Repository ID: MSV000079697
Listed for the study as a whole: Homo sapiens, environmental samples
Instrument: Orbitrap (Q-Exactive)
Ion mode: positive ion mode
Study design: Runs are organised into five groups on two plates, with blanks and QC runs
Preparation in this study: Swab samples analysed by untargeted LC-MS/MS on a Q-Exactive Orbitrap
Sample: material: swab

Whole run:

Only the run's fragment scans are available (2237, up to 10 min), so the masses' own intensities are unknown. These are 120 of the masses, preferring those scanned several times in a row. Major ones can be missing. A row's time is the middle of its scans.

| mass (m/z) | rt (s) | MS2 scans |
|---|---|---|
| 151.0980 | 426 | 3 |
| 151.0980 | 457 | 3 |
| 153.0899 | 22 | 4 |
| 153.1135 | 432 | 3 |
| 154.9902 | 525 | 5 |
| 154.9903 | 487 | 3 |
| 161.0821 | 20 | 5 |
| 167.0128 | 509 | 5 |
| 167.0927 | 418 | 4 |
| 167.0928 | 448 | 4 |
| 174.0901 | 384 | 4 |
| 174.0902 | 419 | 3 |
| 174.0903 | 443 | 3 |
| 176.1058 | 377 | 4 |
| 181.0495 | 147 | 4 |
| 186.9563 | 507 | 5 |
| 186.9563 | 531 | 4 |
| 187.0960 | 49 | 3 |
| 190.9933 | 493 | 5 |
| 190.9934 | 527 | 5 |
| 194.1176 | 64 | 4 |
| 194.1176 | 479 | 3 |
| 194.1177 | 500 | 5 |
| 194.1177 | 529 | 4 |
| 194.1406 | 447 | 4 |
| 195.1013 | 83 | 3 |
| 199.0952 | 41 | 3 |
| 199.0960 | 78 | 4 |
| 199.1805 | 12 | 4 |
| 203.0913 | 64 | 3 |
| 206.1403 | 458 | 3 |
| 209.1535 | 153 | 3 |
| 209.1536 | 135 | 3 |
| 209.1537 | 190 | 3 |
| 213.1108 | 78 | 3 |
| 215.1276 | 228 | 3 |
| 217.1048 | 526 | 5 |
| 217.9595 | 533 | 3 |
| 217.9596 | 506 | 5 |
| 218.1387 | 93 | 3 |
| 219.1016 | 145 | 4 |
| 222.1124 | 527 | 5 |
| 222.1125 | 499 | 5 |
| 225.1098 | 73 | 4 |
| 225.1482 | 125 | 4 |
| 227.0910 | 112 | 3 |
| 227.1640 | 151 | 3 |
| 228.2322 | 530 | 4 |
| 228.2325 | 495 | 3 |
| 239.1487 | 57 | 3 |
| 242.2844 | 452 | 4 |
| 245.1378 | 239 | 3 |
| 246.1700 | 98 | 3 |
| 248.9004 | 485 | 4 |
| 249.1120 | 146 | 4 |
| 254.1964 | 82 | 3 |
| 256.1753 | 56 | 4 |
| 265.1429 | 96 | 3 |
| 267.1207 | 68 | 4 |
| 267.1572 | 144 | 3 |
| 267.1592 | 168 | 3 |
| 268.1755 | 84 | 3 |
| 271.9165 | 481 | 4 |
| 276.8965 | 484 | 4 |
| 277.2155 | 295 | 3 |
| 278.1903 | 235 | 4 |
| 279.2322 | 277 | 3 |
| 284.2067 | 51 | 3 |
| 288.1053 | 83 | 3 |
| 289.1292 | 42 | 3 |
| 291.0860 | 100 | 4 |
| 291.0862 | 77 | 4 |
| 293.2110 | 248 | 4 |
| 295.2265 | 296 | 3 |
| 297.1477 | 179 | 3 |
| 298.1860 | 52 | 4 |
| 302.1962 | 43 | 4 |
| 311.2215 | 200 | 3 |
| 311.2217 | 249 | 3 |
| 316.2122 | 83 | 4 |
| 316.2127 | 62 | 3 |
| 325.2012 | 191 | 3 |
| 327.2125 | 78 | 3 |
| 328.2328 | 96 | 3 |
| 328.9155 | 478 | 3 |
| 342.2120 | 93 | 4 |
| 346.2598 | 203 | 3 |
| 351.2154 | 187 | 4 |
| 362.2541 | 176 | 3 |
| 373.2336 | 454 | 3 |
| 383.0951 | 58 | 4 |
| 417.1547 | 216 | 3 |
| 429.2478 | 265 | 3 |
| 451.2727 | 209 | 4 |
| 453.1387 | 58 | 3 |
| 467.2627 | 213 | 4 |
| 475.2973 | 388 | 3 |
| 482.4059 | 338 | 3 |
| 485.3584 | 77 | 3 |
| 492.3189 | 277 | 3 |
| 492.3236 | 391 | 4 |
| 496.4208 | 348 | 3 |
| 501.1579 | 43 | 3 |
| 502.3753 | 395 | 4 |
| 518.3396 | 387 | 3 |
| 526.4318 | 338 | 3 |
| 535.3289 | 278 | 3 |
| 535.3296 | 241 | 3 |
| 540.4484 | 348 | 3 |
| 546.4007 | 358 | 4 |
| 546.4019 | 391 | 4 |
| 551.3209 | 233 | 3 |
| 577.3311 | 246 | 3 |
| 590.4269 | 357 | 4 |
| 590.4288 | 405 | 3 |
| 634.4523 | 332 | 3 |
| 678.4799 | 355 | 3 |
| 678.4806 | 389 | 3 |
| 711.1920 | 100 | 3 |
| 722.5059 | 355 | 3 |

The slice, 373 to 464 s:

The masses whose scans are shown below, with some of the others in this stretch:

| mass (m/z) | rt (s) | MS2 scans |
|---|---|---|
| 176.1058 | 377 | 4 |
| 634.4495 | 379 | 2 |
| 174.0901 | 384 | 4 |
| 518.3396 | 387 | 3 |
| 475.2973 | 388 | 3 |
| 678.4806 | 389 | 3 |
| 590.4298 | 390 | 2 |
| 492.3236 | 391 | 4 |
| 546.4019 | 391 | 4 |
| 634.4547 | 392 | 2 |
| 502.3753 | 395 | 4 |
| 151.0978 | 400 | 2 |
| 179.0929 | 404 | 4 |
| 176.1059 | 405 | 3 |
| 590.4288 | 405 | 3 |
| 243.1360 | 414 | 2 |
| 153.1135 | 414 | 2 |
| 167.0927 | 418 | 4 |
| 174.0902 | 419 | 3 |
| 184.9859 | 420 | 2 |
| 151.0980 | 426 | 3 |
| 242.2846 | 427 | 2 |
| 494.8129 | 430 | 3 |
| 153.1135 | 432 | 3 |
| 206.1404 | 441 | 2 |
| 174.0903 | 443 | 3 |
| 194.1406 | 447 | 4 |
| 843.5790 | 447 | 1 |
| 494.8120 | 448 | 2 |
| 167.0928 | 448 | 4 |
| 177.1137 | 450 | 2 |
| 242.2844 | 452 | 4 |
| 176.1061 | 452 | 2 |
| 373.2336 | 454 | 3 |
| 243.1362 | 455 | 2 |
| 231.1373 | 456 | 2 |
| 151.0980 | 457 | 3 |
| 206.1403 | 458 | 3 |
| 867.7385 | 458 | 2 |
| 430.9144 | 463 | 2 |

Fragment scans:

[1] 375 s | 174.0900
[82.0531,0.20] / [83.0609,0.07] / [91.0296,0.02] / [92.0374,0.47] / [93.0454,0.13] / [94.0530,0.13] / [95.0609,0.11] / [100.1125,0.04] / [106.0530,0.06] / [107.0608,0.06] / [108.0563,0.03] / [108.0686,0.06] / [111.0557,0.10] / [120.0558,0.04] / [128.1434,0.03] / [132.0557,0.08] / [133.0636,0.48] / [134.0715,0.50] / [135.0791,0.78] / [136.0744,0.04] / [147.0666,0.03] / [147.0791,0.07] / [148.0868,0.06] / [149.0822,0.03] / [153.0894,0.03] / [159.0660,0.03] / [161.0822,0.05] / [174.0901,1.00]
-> Small ions: 161.0822 C8H9N4+, 134.0715 C7H8N3+, 132.0557 C7H6N3+, 120.0558 C6H6N3+, 107.0608 C6H7N2+, 95.0609 C5H7N2+.

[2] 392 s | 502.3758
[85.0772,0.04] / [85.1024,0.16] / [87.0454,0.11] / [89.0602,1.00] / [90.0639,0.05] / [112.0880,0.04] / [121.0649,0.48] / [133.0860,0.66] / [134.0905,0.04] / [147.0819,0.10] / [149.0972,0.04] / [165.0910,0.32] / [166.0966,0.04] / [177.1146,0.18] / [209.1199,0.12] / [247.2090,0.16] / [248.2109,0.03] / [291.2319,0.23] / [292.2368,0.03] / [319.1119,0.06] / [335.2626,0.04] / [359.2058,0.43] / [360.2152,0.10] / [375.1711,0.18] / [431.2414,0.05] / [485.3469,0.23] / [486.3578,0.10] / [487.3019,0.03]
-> Likely formula C27H48O7 ([M+NH4]+, ion C27H52NO7+).
Peaks: m/z 121.0649 C8H9O+ | m/z 165.0910 C10H13O2+ | m/z 209.1199 C15H15N+• | m/z 359.2058 C18H31O7+ | m/z 485.3469 C27H49O7+ (NH3 lost)
Structure candidates for C27H48O7 [M+NH4]+, most likely first: 0.21 CCCCCCC(C)(C)c1ccc(OCCOCCOCCOCCOCCOCCO)cc1 | 0.14 CCCCCCCCCc1ccc(OCCOCCOCCOCCOCCOCCO)cc1 | 0.65 other

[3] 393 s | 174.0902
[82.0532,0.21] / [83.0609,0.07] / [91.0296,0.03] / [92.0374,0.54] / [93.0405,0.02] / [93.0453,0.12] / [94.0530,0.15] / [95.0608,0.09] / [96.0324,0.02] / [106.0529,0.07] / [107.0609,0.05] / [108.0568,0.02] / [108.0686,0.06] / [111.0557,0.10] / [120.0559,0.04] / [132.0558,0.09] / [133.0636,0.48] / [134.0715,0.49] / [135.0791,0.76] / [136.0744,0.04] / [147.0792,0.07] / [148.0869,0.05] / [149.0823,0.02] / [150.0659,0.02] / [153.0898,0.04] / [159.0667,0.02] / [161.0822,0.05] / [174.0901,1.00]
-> Small ions: 161.0822 C8H9N4+, 134.0715 C7H8N3+, 132.0558 C7H6N3+, 120.0559 C6H6N3+, 107.0609 C6H7N2+.

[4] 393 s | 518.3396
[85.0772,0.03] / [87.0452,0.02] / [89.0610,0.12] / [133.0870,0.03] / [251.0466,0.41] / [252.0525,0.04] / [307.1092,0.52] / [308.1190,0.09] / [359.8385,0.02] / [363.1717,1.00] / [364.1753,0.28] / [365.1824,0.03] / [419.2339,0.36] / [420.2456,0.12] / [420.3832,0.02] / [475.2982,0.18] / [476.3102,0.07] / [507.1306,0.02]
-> Ion formula probably C30H49NO4P+.
Peaks: m/z 251.0466 C12H12O4P+ | m/z 307.1092 C16H20O4P+ | m/z 363.1717 C20H28O4P+ | m/z 419.2339 C24H36O4P+ (C6H13N lost) | m/z 475.2982 C28H44O4P+ (C2H5N lost)
Structure candidates for C30H45O4P [M+NH4]+, most likely first: 0.18 C=COP(=O)(Oc1ccc(C(C)(C)C)cc1C(C)(C)C)Oc1ccc(C(C)(C)C)cc1C(C)(C)C (in silico) | 0.82 other

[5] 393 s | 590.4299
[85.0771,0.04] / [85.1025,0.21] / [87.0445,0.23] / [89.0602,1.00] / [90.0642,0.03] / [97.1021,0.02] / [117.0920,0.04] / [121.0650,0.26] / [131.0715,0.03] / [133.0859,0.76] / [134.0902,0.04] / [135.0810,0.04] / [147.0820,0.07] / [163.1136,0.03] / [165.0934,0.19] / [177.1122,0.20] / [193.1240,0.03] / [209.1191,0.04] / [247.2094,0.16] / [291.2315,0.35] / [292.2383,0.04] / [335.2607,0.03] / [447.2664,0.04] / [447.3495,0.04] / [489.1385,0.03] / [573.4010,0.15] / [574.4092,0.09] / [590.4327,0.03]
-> Small ions: 121.0650 C8H9O+, 89.0602 C4H9O2+, 87.0445 C4H7O2+. Commonly read as 89.0602 (polyethylene glycol unit), though other structures fit.

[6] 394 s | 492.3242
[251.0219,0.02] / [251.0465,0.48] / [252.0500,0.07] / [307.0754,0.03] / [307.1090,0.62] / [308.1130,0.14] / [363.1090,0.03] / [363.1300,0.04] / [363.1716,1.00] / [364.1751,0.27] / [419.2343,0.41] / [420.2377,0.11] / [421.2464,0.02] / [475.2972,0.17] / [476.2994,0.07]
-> Tentatively bis(2,4-ditert-butylphenyl) hydrogen phosphate, CC(C)(C)c1ccc(OP(=O)(O)Oc2ccc(C(C)(C)C)cc2C(C)(C)C)c(C(C)(C)C)c1 (C28H43O4P, [M+NH4]+).
Peaks: m/z 251.0465 C12H12O4P+ | m/z 307.1090 C16H20O4P+ | m/z 363.1716 C20H28O4P+ | m/z 419.2343 C24H36O4P+ (C4H11N lost) | m/z 475.2972 C28H44O4P+ (NH3 lost)
Structure candidates for C28H43O4P [M+NH4]+, most likely first: 0.64 bis(2,4-ditert-butylphenyl) hydrogen phosphate, CC(C)(C)c1ccc(OP(=O)(O)Oc2ccc(C(C)(C)C)cc2C(C)(C)C)c(C(C)(C)C)c1 | 0.04 bis(2,6-ditert-butylphenyl) hydrogen phosphate, CC(C)(C)c1cccc(C(C)(C)C)c1OP(=O)(O)Oc1c(C(C)(C)C)cccc1C(C)(C)C | 0.03 bis(3,5-ditert-butylphenyl) hydrogen phosphate, CC(C)(C)c1cc(OP(=O)(O)Oc2cc(C(C)(C)C)cc(C(C)(C)C)c2)cc(C(C)(C)C)c1 | 0.29 other

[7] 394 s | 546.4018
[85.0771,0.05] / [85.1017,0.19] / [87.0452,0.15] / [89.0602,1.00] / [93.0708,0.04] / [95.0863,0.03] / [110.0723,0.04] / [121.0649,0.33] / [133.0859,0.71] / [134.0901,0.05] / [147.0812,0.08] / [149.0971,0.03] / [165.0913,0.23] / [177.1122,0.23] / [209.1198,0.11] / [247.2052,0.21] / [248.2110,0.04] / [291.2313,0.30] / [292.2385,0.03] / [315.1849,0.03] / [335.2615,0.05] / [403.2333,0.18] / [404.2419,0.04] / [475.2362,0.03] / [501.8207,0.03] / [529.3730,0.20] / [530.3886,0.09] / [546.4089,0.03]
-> [M+NH4]+ of C29H52O8; a weak lead is CCCCCCCCCc1ccc(OCCOCCOCCOCCOCCOCCOCCO)cc1 or something close to it.
Peaks: m/z 85.1017 C6H13+ | m/z 121.0649 C8H9O+ | m/z 147.0812 C10H11O+ | m/z 165.0913 C10H13O2+ | m/z 209.1198 C15H15N+• | m/z 247.2052 C17H27O+ | m/z 291.2313 C19H31O2+ | m/z 403.2333 C20H35O8+ | m/z 529.3730 C29H53O8+ (NH3 lost)
Structure candidates for C29H52O8 [M+NH4]+, most likely first: 0.22 CCCCCCCCCc1ccc(OCCOCCOCCOCCOCCOCCOCCO)cc1 | 0.18 CCCCCCC(C)(C)c1ccc(OCCOCCOCCOCCOCCOCCOCCO)cc1 | 0.60 other

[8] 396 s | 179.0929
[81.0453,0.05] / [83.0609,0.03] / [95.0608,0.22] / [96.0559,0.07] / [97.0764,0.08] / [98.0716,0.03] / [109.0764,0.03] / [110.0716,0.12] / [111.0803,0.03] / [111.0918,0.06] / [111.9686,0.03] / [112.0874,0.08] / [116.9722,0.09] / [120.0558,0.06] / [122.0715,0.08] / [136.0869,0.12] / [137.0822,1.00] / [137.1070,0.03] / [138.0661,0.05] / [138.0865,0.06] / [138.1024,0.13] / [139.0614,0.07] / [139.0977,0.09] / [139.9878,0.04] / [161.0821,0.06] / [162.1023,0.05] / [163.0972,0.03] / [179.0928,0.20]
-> Likely formula C8H10N4O ([M+H]+, ion C8H11N4O+).
Peaks: m/z 81.0453 C4H5N2+ (C4H6N2O lost) | m/z 95.0608 C5H7N2+ (C3H4N2O lost) | m/z 96.0559 C4H6N3+ (C4H5NO lost) | m/z 97.0764 C5H9N2+ (C3H2N2O lost) | m/z 110.0716 C5H8N3+ (C3H3NO lost) | m/z 111.0918 C6H11N2+ (C2N2O lost) | m/z 112.0874 C5H10N3+ (C3HNO lost) | m/z 120.0558 C6H6N3+ (C2H5NO lost) | m/z 122.0715 C6H8N3+ (C2H3NO lost) | m/z 136.0869 C7H10N3+ (HNCO lost) | m/z 137.0822 C6H9N4+ (C2H2O lost) | m/z 138.0661 C6H8N3O+ (C2H3N lost) | m/z 139.0614 C5H7N4O+ (C3H4 lost) | m/z 161.0821 C8H9N4+ (H2O lost) | m/z 179.0928 C8H11N4O+ precursor

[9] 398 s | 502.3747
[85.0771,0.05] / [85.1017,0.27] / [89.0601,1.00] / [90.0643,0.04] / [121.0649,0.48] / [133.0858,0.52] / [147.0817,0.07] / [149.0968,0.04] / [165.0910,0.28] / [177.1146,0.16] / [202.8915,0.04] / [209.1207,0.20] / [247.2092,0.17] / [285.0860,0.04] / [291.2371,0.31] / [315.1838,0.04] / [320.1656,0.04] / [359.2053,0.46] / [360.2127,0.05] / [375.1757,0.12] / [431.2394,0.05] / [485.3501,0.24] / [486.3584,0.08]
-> Likely formula C27H48O7 ([M+NH4]+, ion C27H52NO7+).
Peaks: m/z 85.1017 C6H13+ | m/z 121.0649 C8H9O+ | m/z 149.0968 C10H13O+ | m/z 165.0910 C10H13O2+ | m/z 209.1207 C15H15N+• | m/z 359.2053 C18H31O7+
Structure candidates for C27H48O7 [M+NH4]+, most likely first: 0.21 CCCCCCC(C)(C)c1ccc(OCCOCCOCCOCCOCCOCCO)cc1 | 0.14 CCCCCCCCCc1ccc(OCCOCCOCCOCCOCCOCCO)cc1 | 0.65 other

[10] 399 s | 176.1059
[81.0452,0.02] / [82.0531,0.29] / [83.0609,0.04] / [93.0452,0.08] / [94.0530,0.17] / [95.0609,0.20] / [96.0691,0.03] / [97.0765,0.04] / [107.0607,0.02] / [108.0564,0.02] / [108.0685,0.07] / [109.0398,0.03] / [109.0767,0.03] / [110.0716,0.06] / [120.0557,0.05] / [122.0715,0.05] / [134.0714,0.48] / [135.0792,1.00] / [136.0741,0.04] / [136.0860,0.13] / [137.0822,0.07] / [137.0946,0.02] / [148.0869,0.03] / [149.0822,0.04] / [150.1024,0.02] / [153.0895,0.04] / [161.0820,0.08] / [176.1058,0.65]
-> Ion formula probably C11H14NO+. A better scan would help confirm this.

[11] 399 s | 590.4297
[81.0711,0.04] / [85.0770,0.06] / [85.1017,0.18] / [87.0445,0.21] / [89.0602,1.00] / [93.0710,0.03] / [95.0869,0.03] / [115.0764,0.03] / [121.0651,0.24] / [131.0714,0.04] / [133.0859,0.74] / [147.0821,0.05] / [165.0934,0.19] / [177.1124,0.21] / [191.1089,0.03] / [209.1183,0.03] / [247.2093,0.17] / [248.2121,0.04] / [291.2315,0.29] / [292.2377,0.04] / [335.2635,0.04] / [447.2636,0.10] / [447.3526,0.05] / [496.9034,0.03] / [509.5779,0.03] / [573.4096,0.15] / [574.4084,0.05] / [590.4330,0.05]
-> [M+NH4]+ of C31H56O9; a weak lead is CCCCCCCCCc1ccc(OCCOCCOCCOCCOCCOCCOCCOCCO)cc1 or something close to it.
Peaks: m/z 85.1017 C6H13+ | m/z 87.0445 C4H7O2+ | m/z 121.0651 C8H9O+ | m/z 291.2315 C19H31O2+ | m/z 590.4330 C31H60NO9+ precursor
Structure candidates for C31H56O9 [M+NH4]+, most likely first: 0.30 CCCCCCCCCc1ccc(OCCOCCOCCOCCOCCOCCOCCOCCO)cc1 | 0.20 CCCCCCC(C)(C)c1ccc(OCCOCCOCCOCCOCCOCCOCCOCCO)cc1 | 0.50 other

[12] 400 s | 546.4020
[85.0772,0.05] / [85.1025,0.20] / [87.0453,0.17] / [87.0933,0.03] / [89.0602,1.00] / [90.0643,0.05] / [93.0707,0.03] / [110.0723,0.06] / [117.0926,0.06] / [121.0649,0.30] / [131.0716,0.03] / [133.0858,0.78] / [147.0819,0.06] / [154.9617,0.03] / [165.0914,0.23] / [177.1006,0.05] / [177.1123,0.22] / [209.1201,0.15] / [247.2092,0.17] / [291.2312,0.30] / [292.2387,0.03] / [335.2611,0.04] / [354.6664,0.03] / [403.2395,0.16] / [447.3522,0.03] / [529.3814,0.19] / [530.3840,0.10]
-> [M+NH4]+ of C29H52O8; a weak lead is CCCCCCCCCc1ccc(OCCOCCOCCOCCOCCOCCOCCO)cc1 or something close to it.
Peaks: m/z 121.0649 C8H9O+ | m/z 165.0914 C10H13O2+ | m/z 209.1201 C15H15N+• | m/z 291.2312 C19H31O2+
Structure candidates for C29H52O8 [M+NH4]+, most likely first: 0.22 CCCCCCCCCc1ccc(OCCOCCOCCOCCOCCOCCOCCO)cc1 | 0.18 CCCCCCC(C)(C)c1ccc(OCCOCCOCCOCCOCCOCCOCCO)cc1 | 0.60 other

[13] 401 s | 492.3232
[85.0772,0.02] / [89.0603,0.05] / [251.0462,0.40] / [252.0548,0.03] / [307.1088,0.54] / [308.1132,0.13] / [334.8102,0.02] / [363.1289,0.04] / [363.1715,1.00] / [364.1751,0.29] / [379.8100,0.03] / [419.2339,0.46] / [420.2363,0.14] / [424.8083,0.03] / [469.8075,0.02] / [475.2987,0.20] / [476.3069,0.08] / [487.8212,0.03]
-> Tentatively bis(2,4-ditert-butylphenyl) hydrogen phosphate, CC(C)(C)c1ccc(OP(=O)(O)Oc2ccc(C(C)(C)C)cc2C(C)(C)C)c(C(C)(C)C)c1 (C28H43O4P, [M+NH4]+).
Peaks: m/z 251.0462 C12H12O4P+ | m/z 307.1088 C16H20O4P+ | m/z 363.1715 C20H28O4P+ | m/z 419.2339 C24H36O4P+ (C4H11N lost) | m/z 475.2987 C28H44O4P+ (NH3 lost)
Structure candidates for C28H43O4P [M+NH4]+, most likely first: 0.63 bis(2,4-ditert-butylphenyl) hydrogen phosphate, CC(C)(C)c1ccc(OP(=O)(O)Oc2ccc(C(C)(C)C)cc2C(C)(C)C)c(C(C)(C)C)c1 | 0.04 bis(2,6-ditert-butylphenyl) hydrogen phosphate, CC(C)(C)c1cccc(C(C)(C)C)c1OP(=O)(O)Oc1c(C(C)(C)C)cccc1C(C)(C)C | 0.03 bis(3,5-ditert-butylphenyl) hydrogen phosphate, CC(C)(C)c1cc(OP(=O)(O)Oc2cc(C(C)(C)C)cc(C(C)(C)C)c2)cc(C(C)(C)C)c1 | 0.30 other

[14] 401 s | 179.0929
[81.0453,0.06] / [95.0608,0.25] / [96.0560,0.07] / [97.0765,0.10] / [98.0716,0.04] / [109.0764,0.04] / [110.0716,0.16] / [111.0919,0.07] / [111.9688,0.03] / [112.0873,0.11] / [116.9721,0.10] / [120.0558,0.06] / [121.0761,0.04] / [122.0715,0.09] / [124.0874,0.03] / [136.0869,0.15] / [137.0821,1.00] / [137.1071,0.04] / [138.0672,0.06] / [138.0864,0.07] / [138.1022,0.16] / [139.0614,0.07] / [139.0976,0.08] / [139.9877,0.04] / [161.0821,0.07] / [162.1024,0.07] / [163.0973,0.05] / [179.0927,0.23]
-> Likely formula C8H10N4O ([M+H]+, ion C8H11N4O+).
Peaks: m/z 81.0453 C4H5N2+ (C4H6N2O lost) | m/z 95.0608 C5H7N2+ (C3H4N2O lost) | m/z 96.0560 C4H6N3+ (C4H5NO lost) | m/z 97.0765 C5H9N2+ (C3H2N2O lost) | m/z 110.0716 C5H8N3+ (C3H3NO lost) | m/z 111.0919 C6H11N2+ (C2N2O lost) | m/z 112.0873 C5H10N3+ (C3HNO lost) | m/z 120.0558 C6H6N3+ (C2H5NO lost) | m/z 122.0715 C6H8N3+ (C2H3NO lost) | m/z 136.0869 C7H10N3+ (HNCO lost) | m/z 137.0821 C6H9N4+ (C2H2O lost) | m/z 138.0672 C6H8N3O+ (C2H3N lost) | m/z 139.0614 C5H7N4O+ (C3H4 lost) | m/z 161.0821 C8H9N4+ (H2O lost) | m/z 179.0927 C8H11N4O+ precursor

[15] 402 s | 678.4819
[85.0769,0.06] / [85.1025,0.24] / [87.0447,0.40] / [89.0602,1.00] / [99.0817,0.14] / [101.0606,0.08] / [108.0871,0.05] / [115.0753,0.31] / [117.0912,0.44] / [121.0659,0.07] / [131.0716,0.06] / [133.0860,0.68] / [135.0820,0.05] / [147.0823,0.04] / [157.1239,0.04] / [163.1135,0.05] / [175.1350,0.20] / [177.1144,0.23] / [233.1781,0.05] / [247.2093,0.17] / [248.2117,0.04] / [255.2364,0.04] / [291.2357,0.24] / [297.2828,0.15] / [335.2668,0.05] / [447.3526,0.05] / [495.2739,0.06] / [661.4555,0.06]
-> Ion formula probably C35H68NO11+. A better scan would help confirm this.
Peaks: m/z 87.0447 C4H7O2+ | m/z 89.0602 C4H9O2+ | m/z 101.0606 C5H9O2+ | m/z 115.0753 C6H11O2+ | m/z 117.0912 C6H13O2+ | m/z 121.0659 C8H9O+ | m/z 175.1350 C12H17N+• | m/z 177.1144 C11H15NO+• | m/z 661.4555 C35H65O11+ (NH3 lost)

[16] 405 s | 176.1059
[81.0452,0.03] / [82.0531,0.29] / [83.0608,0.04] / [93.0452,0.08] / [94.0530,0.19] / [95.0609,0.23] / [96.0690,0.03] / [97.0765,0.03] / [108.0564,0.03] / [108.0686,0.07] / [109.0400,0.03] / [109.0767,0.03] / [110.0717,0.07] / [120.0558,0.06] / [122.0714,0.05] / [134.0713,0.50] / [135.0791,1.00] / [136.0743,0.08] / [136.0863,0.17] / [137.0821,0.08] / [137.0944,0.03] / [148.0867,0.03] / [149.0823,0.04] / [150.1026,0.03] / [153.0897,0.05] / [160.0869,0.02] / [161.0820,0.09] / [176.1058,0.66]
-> Ion formula probably C11H14NO+. A better scan would help confirm this.

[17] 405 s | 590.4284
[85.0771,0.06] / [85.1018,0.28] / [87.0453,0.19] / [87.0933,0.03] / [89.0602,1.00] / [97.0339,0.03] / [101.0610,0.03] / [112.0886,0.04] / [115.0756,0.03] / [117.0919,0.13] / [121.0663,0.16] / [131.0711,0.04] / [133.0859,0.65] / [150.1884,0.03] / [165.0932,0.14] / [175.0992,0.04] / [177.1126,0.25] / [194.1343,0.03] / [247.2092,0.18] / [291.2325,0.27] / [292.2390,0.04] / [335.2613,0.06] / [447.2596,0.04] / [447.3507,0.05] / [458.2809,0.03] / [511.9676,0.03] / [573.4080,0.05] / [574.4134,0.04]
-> [M+NH4]+ of C31H56O9; a weak lead is CCCCCCCCCc1ccc(OCCOCCOCCOCCOCCOCCOCCOCCO)cc1 or something close to it. Likely class: Phenol ethers.
Peaks: m/z 85.1018 C6H13+ | m/z 117.0919 C6H13O2+ | m/z 131.0711 C6H11O3+ | m/z 291.2325 C19H31O2+
Structure candidates for C31H56O9 [M+NH4]+, most likely first: 0.30 CCCCCCCCCc1ccc(OCCOCCOCCOCCOCCOCCOCCOCCO)cc1 | 0.20 CCCCCCC(C)(C)c1ccc(OCCOCCOCCOCCOCCOCCOCCOCCO)cc1 | 0.50 other

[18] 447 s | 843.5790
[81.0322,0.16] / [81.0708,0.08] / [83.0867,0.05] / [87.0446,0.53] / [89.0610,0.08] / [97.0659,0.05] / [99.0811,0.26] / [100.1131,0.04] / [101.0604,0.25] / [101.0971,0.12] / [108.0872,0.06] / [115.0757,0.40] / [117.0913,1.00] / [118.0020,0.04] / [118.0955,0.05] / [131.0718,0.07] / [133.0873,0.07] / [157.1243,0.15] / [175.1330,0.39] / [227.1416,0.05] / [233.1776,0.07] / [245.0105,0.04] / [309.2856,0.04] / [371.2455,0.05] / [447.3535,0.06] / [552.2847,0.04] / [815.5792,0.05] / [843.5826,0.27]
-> Small ions: 117.0913 C6H13O2+, 115.0757 C6H11O2+, 101.0604 C5H9O2+, 99.0811 C6H11O+, 87.0446 C4H7O2+.

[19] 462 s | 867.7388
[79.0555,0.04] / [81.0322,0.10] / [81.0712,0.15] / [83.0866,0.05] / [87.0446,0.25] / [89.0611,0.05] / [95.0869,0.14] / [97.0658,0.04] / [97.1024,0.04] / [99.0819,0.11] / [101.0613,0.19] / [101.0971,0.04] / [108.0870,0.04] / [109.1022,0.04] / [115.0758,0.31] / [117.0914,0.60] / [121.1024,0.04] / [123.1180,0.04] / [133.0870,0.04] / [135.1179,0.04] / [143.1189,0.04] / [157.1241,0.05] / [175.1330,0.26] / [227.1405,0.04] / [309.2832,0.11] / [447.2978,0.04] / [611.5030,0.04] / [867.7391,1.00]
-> Ion formula probably C54H100NaO6+.
Peaks: m/z 87.0446 C4H7O2+ | m/z 97.0658 C6H9O+ | m/z 101.0971 C6H13O+ | m/z 109.1022 C8H13+ | m/z 115.0758 C6H11O2+ | m/z 117.0914 C6H13O2+ | m/z 135.1179 C10H15+ | m/z 175.1330 C9H19O3+ | m/z 227.1405 C14H20NaO+ | m/z 611.5030 C38H68NaO4+ | m/z 867.7391 C54H100NaO6+ precursor

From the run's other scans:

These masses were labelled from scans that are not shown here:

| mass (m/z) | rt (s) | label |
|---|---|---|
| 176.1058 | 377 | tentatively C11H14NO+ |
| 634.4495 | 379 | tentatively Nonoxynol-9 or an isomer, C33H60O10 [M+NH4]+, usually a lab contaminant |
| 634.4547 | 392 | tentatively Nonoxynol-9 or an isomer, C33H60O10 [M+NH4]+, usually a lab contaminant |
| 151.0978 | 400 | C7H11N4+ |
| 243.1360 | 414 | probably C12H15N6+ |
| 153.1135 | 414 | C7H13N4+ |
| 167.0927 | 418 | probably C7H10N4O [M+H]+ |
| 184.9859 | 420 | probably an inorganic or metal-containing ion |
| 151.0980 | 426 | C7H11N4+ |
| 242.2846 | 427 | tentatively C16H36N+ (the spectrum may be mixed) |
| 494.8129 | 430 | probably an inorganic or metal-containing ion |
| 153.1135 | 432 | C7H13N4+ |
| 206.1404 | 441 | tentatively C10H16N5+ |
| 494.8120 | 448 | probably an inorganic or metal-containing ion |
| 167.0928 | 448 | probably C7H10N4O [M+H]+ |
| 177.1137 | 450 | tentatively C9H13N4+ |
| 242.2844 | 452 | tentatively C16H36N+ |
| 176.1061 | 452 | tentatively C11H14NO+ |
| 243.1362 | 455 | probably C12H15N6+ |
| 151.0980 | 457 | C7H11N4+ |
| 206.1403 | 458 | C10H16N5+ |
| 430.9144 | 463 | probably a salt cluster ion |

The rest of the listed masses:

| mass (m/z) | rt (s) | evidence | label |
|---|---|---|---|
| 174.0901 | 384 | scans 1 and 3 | no label |
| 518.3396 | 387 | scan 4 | tentatively C30H49NO4P+ |
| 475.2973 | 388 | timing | probably [M+H]+ of the molecule that gives 492.3236 (C28H43O4P), usually a lab contaminant |
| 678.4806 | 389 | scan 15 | tentatively C35H68NO11+, in a PEG-type series, so probably a contaminant |
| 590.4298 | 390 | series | probably a PEG-type polymer or detergent, one of a series 44.026 Da apart in neutral mass |
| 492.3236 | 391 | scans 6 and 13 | tentatively bis(2,4-ditert-butylphenyl) hydrogen phosphate, C28H43O4P [M+NH4]+, usually a lab contaminant |
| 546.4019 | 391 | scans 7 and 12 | tentatively CCCCCCCCCc1ccc(OCCOCCOCCOCCOCCOCCOCCO)cc1 or an isomer, C29H52O8 [M+NH4]+, usually a lab contaminant |
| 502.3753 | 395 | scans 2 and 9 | probably C27H48O7 [M+NH4]+, in a PEG-type series, so probably a contaminant |
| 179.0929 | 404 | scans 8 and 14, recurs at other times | probably C8H10N4O [M+H]+ (perhaps background, or a peak's tail) |
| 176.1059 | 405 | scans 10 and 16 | tentatively C11H14NO+ |
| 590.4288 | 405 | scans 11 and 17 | tentatively CCCCCCCCCc1ccc(OCCOCCOCCOCCOCCOCCOCCOCCO)cc1 or an isomer, C31H56O9 [M+NH4]+, usually a lab contaminant |
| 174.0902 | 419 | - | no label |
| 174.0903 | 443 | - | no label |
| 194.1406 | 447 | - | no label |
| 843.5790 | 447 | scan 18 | no label |
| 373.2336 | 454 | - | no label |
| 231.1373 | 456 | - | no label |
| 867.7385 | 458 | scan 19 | tentatively C54H100NaO6+ |

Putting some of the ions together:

- At 391 s, 2 masses probably come from one molecule, tentatively bis(2,4-ditert-butylphenyl) hydrogen phosphate (C28H43O4P), usually a lab contaminant: 492.3236 [M+NH4]+ and 475.2973 [M+H]+.